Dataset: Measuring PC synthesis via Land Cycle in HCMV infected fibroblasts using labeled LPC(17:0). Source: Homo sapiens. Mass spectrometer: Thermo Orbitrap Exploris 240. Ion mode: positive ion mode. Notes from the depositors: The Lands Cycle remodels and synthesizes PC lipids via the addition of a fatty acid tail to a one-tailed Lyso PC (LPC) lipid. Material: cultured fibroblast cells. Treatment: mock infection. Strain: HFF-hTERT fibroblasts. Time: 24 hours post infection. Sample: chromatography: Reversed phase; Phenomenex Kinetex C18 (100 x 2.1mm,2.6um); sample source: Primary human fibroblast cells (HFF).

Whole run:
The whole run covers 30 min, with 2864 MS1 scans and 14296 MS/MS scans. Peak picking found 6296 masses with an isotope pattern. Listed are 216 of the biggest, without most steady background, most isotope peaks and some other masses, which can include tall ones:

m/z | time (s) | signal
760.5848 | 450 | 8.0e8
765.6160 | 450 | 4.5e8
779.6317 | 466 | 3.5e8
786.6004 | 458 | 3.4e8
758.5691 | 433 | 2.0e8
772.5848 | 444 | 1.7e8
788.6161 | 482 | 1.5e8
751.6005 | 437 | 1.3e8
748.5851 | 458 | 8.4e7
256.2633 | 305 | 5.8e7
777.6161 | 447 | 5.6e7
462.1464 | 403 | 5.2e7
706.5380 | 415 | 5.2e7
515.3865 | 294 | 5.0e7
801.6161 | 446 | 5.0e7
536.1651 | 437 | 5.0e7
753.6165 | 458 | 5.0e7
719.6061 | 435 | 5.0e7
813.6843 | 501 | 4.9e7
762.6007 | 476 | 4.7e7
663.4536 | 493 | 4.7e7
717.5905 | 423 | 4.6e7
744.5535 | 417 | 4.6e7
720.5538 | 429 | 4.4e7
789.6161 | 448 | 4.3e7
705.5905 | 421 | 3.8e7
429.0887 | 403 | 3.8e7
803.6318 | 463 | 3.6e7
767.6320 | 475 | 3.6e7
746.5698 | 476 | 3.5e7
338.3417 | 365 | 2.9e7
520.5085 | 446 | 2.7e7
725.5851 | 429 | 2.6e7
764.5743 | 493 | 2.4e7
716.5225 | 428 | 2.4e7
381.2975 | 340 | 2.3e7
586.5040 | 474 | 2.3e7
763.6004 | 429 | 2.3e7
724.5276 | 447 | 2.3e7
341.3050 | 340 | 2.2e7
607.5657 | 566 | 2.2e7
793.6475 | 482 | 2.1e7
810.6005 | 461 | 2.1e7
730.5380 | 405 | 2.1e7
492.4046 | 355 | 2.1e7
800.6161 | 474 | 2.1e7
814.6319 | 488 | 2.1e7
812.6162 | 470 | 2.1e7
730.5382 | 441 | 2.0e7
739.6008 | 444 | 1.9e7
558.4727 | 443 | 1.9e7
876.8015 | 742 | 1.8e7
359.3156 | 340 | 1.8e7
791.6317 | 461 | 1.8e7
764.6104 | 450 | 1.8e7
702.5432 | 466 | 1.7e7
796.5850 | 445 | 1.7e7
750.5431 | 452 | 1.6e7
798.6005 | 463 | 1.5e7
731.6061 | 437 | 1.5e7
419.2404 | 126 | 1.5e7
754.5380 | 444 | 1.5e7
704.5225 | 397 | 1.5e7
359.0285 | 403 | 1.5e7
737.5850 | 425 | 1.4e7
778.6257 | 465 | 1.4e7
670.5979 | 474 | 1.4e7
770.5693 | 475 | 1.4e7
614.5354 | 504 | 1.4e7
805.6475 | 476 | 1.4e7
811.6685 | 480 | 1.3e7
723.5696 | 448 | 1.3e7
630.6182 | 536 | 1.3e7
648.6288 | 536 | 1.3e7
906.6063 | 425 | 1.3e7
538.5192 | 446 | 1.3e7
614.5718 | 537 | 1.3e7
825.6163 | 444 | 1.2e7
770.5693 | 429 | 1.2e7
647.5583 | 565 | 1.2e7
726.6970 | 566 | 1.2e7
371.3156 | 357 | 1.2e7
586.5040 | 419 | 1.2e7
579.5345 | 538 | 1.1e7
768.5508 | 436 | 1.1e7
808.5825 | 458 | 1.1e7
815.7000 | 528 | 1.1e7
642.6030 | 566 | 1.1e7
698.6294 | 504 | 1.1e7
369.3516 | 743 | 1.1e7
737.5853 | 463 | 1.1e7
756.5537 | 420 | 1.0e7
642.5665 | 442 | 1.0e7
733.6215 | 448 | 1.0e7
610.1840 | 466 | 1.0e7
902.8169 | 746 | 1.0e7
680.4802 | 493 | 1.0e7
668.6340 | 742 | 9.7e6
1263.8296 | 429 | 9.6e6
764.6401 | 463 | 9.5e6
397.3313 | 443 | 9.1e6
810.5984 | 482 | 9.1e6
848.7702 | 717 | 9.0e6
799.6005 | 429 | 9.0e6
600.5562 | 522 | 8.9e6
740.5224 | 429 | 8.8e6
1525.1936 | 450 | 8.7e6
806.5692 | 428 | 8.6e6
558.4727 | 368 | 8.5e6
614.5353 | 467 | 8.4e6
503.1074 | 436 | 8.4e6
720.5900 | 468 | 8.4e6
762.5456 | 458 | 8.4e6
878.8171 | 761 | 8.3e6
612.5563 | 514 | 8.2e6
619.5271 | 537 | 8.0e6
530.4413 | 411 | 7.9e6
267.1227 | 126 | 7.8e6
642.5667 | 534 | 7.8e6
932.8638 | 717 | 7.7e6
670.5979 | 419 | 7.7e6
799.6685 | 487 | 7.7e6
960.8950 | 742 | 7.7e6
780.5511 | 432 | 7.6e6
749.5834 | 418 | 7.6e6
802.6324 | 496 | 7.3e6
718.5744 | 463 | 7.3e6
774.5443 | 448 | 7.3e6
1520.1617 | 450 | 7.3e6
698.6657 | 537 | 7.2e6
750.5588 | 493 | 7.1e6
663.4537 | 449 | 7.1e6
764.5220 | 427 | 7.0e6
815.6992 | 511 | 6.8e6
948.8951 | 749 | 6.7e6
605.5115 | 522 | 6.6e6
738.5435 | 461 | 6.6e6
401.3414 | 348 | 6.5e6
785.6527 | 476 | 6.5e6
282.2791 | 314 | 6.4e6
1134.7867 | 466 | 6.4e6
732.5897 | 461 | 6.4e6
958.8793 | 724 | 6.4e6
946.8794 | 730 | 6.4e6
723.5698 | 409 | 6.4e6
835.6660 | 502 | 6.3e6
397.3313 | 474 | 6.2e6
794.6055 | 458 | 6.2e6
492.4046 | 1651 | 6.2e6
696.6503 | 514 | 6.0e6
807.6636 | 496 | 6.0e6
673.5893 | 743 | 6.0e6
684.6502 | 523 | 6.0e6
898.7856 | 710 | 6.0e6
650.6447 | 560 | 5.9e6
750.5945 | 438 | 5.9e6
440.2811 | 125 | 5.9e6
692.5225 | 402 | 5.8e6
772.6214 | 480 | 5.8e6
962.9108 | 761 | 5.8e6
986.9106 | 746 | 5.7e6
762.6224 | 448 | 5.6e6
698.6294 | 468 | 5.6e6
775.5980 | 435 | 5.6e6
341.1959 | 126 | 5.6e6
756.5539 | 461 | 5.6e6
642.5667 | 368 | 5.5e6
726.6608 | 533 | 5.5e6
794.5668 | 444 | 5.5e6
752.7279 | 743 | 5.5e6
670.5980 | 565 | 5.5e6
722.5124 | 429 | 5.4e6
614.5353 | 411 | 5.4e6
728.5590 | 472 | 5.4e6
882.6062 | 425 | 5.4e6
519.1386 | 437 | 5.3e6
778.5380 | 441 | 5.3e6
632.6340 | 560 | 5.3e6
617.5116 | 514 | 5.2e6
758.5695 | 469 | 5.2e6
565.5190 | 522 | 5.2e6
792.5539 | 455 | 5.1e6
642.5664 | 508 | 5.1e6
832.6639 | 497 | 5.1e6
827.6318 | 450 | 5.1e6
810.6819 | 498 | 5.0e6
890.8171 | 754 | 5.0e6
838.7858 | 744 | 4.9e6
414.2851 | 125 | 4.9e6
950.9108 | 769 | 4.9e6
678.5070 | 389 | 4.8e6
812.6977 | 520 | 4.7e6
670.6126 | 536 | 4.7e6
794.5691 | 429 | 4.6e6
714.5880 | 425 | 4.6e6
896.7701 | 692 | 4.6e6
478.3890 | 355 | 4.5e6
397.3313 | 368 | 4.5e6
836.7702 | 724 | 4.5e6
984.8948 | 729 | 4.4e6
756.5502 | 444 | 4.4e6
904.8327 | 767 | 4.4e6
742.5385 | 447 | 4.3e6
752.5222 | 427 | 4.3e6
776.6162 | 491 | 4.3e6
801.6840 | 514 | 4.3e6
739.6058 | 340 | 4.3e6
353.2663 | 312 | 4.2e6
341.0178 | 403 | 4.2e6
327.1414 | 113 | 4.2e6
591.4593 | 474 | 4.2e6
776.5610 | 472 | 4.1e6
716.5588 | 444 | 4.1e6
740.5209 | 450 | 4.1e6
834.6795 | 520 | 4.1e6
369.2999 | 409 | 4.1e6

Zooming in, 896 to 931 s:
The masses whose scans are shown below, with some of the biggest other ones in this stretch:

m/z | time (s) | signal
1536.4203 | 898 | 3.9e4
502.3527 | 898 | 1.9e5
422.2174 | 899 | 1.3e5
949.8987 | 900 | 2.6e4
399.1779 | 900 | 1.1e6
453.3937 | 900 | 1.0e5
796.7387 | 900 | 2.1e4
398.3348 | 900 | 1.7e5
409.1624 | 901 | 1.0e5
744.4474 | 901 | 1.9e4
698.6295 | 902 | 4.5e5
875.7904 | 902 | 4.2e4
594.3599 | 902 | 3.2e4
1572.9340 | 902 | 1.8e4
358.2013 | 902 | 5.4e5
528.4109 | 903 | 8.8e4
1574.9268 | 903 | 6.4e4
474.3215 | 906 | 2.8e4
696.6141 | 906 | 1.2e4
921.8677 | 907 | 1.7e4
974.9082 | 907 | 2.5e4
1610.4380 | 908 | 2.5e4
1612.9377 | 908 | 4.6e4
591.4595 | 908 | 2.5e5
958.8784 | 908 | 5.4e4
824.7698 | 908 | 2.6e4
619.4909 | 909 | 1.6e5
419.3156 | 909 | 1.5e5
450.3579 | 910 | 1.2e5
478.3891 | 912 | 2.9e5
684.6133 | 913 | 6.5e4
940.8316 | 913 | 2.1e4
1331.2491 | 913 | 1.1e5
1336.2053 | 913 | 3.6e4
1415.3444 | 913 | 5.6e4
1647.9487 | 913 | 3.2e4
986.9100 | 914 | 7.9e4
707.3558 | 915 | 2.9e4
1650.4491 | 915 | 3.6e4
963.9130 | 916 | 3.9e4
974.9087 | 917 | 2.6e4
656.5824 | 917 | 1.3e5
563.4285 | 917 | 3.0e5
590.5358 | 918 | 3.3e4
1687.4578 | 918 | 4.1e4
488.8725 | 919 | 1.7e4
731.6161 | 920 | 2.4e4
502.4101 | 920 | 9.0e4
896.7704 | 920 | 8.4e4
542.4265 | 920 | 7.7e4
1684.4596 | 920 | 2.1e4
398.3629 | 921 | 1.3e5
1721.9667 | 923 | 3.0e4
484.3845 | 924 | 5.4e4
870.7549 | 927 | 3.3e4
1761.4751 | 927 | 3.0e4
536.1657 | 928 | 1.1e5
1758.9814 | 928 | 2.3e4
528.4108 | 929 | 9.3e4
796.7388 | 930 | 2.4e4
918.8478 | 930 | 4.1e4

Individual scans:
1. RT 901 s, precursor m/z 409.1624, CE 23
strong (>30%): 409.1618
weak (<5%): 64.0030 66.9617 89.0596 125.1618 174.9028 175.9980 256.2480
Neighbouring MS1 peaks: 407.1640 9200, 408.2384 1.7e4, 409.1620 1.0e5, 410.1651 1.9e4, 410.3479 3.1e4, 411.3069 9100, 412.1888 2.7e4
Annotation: Best ion formula, uncertain: C22H26NaO6+. Another ion of the same compound would help confirm this.

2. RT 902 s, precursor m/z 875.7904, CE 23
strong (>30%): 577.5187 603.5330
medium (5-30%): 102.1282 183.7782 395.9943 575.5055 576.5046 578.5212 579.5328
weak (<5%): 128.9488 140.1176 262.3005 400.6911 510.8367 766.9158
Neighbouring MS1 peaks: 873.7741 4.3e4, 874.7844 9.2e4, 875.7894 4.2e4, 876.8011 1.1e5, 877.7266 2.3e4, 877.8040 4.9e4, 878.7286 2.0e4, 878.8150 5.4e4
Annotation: Best ion formula, uncertain: C55H104NO6+.

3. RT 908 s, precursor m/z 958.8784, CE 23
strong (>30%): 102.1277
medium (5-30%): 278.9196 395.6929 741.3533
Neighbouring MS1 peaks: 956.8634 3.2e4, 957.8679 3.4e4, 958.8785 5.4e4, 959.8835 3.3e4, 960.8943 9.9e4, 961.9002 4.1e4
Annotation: Best ion formula, uncertain: C61H116NO6+. This scan alone may not settle the call. Estimated probability 0.72.

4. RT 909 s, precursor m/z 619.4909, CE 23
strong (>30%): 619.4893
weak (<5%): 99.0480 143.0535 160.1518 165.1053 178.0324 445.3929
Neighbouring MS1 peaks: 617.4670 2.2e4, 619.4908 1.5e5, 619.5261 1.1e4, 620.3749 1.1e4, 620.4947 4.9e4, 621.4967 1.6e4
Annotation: Best ion formula, uncertain: C36H68NaO6+. This scan alone may not settle the call.

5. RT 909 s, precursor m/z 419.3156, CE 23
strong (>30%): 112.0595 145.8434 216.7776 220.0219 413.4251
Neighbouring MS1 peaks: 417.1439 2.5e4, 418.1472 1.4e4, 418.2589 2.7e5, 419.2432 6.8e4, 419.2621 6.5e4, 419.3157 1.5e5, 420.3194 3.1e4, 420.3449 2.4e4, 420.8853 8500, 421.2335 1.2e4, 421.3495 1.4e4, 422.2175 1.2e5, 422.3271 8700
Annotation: Best ion formula, uncertain: C26H43O4+. This scan alone may not settle the call. Much of the strong signal is not assigned to this ion.

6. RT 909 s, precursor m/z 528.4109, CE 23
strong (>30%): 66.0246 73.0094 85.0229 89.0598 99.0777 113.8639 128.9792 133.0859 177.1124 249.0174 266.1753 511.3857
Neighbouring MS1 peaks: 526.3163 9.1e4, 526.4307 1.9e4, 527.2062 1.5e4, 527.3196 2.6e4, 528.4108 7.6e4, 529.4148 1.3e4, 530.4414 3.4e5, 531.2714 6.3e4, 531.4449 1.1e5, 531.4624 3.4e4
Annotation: Best ion formula, uncertain: C26H58NO9+.

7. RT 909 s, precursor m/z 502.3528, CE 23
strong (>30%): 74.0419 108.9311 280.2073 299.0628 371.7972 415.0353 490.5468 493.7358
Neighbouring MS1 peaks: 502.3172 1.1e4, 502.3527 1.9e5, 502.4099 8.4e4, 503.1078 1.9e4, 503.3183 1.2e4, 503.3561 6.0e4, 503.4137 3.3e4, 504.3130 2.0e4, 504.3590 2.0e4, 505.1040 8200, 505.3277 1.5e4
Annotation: Likely siloxane background ion. This scan alone may not settle the call. Estimated probability 0.93.

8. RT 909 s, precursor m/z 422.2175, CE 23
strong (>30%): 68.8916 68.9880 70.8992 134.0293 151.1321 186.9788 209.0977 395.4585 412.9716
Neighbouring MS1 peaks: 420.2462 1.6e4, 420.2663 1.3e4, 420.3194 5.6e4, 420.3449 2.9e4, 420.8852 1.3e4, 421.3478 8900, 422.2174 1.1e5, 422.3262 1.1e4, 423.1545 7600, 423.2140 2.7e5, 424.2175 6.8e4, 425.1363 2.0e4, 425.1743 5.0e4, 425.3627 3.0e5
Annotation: Best ion formula, uncertain: C22H32NO7+. Another ion of the same compound would help confirm this. Much of the strong signal is not assigned to this ion.

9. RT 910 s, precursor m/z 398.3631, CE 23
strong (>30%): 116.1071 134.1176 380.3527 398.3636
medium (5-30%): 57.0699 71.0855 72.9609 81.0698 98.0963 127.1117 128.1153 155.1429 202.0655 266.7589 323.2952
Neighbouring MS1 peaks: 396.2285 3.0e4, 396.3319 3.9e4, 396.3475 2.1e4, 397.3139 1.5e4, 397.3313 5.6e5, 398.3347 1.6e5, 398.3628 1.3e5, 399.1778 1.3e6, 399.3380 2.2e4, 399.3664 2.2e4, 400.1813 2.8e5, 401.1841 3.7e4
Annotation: Mass differences fit H2O to 380.3527. Tentatively the lipid FA 18:1 amide of diisopropanolamine (C24H47NO3, [M+H]+). Estimated probability 0.60. The spectrum may be mixed.

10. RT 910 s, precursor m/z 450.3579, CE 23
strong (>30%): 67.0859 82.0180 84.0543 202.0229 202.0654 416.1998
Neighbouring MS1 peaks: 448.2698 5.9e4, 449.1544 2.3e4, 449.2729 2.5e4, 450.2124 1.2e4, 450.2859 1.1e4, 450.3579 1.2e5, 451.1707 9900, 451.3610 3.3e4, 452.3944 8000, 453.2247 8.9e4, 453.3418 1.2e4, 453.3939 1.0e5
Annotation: Best ion formula, uncertain: C27H48NO4+. Much of the strong signal is not assigned to this ion.

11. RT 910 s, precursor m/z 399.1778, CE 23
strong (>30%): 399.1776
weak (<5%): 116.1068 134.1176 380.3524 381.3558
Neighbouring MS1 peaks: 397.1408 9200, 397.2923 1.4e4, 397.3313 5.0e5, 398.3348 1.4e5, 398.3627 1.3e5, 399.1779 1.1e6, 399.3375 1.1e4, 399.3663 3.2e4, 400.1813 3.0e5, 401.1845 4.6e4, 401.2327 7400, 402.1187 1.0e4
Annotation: Best ion formula, uncertain: C21H28NaO6+. Another ion of the same compound would help confirm this.

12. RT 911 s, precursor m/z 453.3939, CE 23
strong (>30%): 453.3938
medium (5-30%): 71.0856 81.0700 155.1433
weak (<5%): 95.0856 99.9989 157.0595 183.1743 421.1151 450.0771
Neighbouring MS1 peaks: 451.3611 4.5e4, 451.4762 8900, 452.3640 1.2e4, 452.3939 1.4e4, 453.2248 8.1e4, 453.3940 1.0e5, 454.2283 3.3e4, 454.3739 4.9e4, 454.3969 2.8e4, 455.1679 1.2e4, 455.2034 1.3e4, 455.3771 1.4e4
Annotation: Best ion formula, uncertain: C28H53O4+.

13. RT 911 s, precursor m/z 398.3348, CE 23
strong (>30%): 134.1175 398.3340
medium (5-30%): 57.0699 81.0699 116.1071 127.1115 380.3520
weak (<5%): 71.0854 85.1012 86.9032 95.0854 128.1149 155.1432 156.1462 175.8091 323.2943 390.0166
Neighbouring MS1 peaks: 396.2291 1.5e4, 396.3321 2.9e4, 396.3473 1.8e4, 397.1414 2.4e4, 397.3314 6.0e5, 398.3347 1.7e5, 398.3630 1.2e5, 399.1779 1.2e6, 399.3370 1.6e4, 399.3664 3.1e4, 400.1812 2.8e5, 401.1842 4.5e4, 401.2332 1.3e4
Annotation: The ion is C24H45O4+. What was isolated is the M+1 isotope of that ion.

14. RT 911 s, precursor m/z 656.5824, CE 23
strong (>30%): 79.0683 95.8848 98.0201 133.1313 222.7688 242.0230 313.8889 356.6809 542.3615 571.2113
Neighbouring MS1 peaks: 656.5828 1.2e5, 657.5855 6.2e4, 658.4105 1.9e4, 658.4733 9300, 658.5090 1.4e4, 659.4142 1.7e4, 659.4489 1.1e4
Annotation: Best ion formula, uncertain: C39H78NO6+. This scan alone may not settle the call. Much of the strong signal is not assigned to this ion.

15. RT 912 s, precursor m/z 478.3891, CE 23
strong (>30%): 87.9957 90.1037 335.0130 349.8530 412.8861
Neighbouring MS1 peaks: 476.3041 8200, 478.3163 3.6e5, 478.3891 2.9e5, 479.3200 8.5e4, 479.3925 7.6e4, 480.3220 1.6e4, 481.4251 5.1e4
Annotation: Best ion formula, uncertain: C29H52NO4+. Much of the strong signal is not assigned to this ion. The spectrum may be mixed.

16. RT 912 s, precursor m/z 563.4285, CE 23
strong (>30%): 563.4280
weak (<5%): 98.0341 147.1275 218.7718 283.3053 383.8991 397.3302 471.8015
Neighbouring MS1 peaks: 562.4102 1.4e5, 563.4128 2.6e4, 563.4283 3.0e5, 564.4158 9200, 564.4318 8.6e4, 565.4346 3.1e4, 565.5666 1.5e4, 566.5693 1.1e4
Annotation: Best ion formula, uncertain: C32H60NaO6+. This scan alone may not settle the call.

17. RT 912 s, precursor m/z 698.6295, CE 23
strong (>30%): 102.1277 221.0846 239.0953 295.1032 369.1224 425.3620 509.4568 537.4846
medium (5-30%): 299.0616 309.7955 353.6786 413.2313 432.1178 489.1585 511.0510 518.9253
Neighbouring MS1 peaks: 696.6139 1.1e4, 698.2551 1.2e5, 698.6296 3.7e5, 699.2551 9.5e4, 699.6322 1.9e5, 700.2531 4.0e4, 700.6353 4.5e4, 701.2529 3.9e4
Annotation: The ion is C42H84NO6+. This scan alone may not settle the call.

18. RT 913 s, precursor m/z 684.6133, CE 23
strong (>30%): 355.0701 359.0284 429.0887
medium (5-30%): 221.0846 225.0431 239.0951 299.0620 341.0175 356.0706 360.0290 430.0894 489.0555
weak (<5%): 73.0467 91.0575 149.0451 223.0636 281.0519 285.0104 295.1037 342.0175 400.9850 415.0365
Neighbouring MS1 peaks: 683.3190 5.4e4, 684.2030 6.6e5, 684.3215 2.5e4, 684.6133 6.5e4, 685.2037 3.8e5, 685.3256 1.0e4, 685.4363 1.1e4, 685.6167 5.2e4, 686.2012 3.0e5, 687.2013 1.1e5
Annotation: Likely siloxane background ion. Estimated probability 0.95. The spectrum may be mixed.

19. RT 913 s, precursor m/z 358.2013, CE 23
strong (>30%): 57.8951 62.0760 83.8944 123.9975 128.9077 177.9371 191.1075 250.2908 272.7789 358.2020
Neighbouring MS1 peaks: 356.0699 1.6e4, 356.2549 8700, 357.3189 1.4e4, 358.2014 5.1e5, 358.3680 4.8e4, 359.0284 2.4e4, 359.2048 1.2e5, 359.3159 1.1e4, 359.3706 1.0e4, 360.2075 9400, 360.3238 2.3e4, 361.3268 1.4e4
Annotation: Best ion formula, uncertain: C21H28NO4+.

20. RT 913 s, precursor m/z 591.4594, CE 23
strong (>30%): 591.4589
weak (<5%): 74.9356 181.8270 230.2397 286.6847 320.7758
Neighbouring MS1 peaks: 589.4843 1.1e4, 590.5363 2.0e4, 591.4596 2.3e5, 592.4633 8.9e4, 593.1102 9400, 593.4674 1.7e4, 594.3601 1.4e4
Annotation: Best ion formula, uncertain: C34H64NaO6+. This scan alone may not settle the call.

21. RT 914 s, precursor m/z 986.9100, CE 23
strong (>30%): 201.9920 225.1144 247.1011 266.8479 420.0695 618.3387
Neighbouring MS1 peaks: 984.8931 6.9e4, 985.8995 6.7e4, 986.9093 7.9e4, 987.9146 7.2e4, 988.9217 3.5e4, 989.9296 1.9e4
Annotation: Best ion formula, uncertain: C63H120NO6+. This scan alone may not settle the call. Much of the strong signal is not assigned to this ion.

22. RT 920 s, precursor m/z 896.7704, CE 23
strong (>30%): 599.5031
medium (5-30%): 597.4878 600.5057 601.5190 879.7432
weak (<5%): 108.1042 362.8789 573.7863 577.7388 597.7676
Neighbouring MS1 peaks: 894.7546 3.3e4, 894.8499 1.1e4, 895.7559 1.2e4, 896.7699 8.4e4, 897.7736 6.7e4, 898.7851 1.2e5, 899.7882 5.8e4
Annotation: Best ion formula, uncertain: C57H102NO6+.

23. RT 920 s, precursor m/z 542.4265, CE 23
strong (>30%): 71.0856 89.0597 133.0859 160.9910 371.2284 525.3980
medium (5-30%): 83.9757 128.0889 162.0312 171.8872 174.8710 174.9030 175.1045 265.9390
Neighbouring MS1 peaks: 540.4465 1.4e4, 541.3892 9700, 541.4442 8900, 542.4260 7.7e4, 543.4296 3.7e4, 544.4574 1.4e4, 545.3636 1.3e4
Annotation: Likely formula C27H56O9 ([M+NH4]+, ion C27H60NO9+). Estimated probability 0.92. Likely class: Organooxygen compounds. This scan alone may not settle the call.
Possible structures for C27H56O9 [M+NH4]+ (probability): CCCCCCCCCCCOCCOCCOCCOCCOCCOCCOCCOCCO 0.45 | none of these 0.55

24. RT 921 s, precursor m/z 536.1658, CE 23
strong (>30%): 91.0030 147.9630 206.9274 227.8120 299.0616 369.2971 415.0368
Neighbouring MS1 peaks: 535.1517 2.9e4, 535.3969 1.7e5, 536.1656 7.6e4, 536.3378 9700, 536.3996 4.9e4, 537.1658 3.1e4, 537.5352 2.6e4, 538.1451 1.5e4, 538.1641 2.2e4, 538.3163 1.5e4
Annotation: Likely siloxane background ion. This scan alone may not settle the call. Estimated probability 0.93.

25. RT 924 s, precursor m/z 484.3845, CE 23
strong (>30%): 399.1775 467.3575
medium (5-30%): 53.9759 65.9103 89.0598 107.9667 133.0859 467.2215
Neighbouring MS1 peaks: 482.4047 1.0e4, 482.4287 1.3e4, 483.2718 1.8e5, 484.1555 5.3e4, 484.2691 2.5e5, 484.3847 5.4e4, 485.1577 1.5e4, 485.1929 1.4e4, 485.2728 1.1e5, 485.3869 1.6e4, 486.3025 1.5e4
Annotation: Mass differences fit NH3 to 467.3575. Likely formula C24H50O8 ([M+NH4]+, ion C24H54NO8+). The spectrum may be mixed.

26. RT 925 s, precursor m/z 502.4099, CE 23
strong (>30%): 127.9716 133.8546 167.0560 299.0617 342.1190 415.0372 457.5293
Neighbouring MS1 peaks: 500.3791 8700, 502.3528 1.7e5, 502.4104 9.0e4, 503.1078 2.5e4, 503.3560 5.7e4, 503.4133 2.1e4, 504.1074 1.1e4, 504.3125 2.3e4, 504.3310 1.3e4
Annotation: Likely siloxane background ion. This scan alone may not settle the call. Estimated probability 0.93. The spectrum may be mixed.

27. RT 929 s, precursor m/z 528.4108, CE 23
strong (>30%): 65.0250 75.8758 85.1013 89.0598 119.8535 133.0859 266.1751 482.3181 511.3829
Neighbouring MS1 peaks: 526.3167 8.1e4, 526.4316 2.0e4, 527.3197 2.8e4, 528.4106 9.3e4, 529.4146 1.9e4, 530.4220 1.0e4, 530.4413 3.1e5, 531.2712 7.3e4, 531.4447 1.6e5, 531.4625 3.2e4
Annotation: Mass differences fit NH3 to 511.3829. Best ion formula, uncertain: C26H58NO9+. Estimated probability 0.79.

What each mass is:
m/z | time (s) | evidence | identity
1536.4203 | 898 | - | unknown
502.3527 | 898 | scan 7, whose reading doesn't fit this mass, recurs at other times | unknown (perhaps background, or a peak's tail)
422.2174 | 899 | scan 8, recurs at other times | tentatively C22H32NO7+ (the spectrum may be mixed) (perhaps background, or a peak's tail)
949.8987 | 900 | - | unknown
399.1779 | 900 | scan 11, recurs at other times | tentatively C21H28NaO6+ (perhaps background, or a peak's tail)
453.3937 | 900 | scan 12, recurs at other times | tentatively C28H53O4+ (perhaps background, or a peak's tail)
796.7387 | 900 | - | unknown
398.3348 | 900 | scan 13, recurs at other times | perhaps an isotope peak of C24H45O4+ (perhaps background, or a peak's tail)
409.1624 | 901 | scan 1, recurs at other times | tentatively C22H26NaO6+ (perhaps background, or a peak's tail)
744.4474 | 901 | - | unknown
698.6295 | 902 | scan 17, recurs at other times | probably C42H84NO6+ (perhaps background, or a peak's tail)
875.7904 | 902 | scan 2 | perhaps an isotope peak of C55H104NO6+
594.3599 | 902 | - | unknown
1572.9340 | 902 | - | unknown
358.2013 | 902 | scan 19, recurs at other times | tentatively C21H28NO4+ (perhaps background, or a peak's tail)
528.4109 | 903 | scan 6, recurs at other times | tentatively C26H58NO9+ (perhaps background, or a peak's tail)
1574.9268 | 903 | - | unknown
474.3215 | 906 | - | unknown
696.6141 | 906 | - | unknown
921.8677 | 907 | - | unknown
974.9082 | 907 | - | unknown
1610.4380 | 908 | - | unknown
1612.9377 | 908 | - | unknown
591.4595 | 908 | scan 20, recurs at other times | tentatively C34H64NaO6+ (perhaps background, or a peak's tail)
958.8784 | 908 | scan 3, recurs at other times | tentatively C61H116NO6+ (perhaps background, or a peak's tail)
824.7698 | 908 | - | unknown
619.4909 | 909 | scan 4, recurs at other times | tentatively C36H68NaO6+ (perhaps background, or a peak's tail)
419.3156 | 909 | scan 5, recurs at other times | tentatively C26H43O4+ (the spectrum may be mixed) (perhaps background, or a peak's tail)
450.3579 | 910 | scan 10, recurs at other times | tentatively C27H48NO4+ (the spectrum may be mixed) (perhaps background, or a peak's tail)
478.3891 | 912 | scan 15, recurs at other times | tentatively C29H52NO4+ (the spectrum may be mixed) (perhaps background, or a peak's tail)
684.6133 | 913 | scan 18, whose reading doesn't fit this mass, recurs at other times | unknown (perhaps background, or a peak's tail)
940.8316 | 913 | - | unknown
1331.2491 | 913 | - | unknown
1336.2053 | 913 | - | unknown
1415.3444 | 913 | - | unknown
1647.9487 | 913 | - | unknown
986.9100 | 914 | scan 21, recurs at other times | tentatively C63H120NO6+ (the spectrum may be mixed) (perhaps background, or a peak's tail)
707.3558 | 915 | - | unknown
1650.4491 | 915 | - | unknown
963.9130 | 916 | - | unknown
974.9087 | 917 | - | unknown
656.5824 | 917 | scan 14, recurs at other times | tentatively C39H78NO6+ (the spectrum may be mixed) (perhaps background, or a peak's tail)
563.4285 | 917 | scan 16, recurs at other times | tentatively C32H60NaO6+ (perhaps background, or a peak's tail)
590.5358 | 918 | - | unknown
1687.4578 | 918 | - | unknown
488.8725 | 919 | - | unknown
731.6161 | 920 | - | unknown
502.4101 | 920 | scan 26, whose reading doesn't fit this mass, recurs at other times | unknown (perhaps background, or a peak's tail)
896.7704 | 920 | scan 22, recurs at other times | tentatively C57H102NO6+ (perhaps background, or a peak's tail)
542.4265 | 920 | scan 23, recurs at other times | probably C27H56O9 [M+NH4]+ (perhaps background, or a peak's tail)
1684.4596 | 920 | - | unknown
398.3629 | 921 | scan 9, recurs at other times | tentatively FA 18:1 amide of diisopropanolamine, C24H47NO3 [M+H]+ (the spectrum may be mixed), usually a lab contaminant (perhaps background, or a peak's tail)
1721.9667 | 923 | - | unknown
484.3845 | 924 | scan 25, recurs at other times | probably C24H50O8 [M+NH4]+ (the spectrum may be mixed) (perhaps background, or a peak's tail)
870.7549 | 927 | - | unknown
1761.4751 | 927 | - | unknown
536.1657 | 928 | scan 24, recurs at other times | probably a siloxane background ion (perhaps background, or a peak's tail)
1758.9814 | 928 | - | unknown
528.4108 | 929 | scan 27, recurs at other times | tentatively C26H58NO9+ (perhaps background, or a peak's tail)
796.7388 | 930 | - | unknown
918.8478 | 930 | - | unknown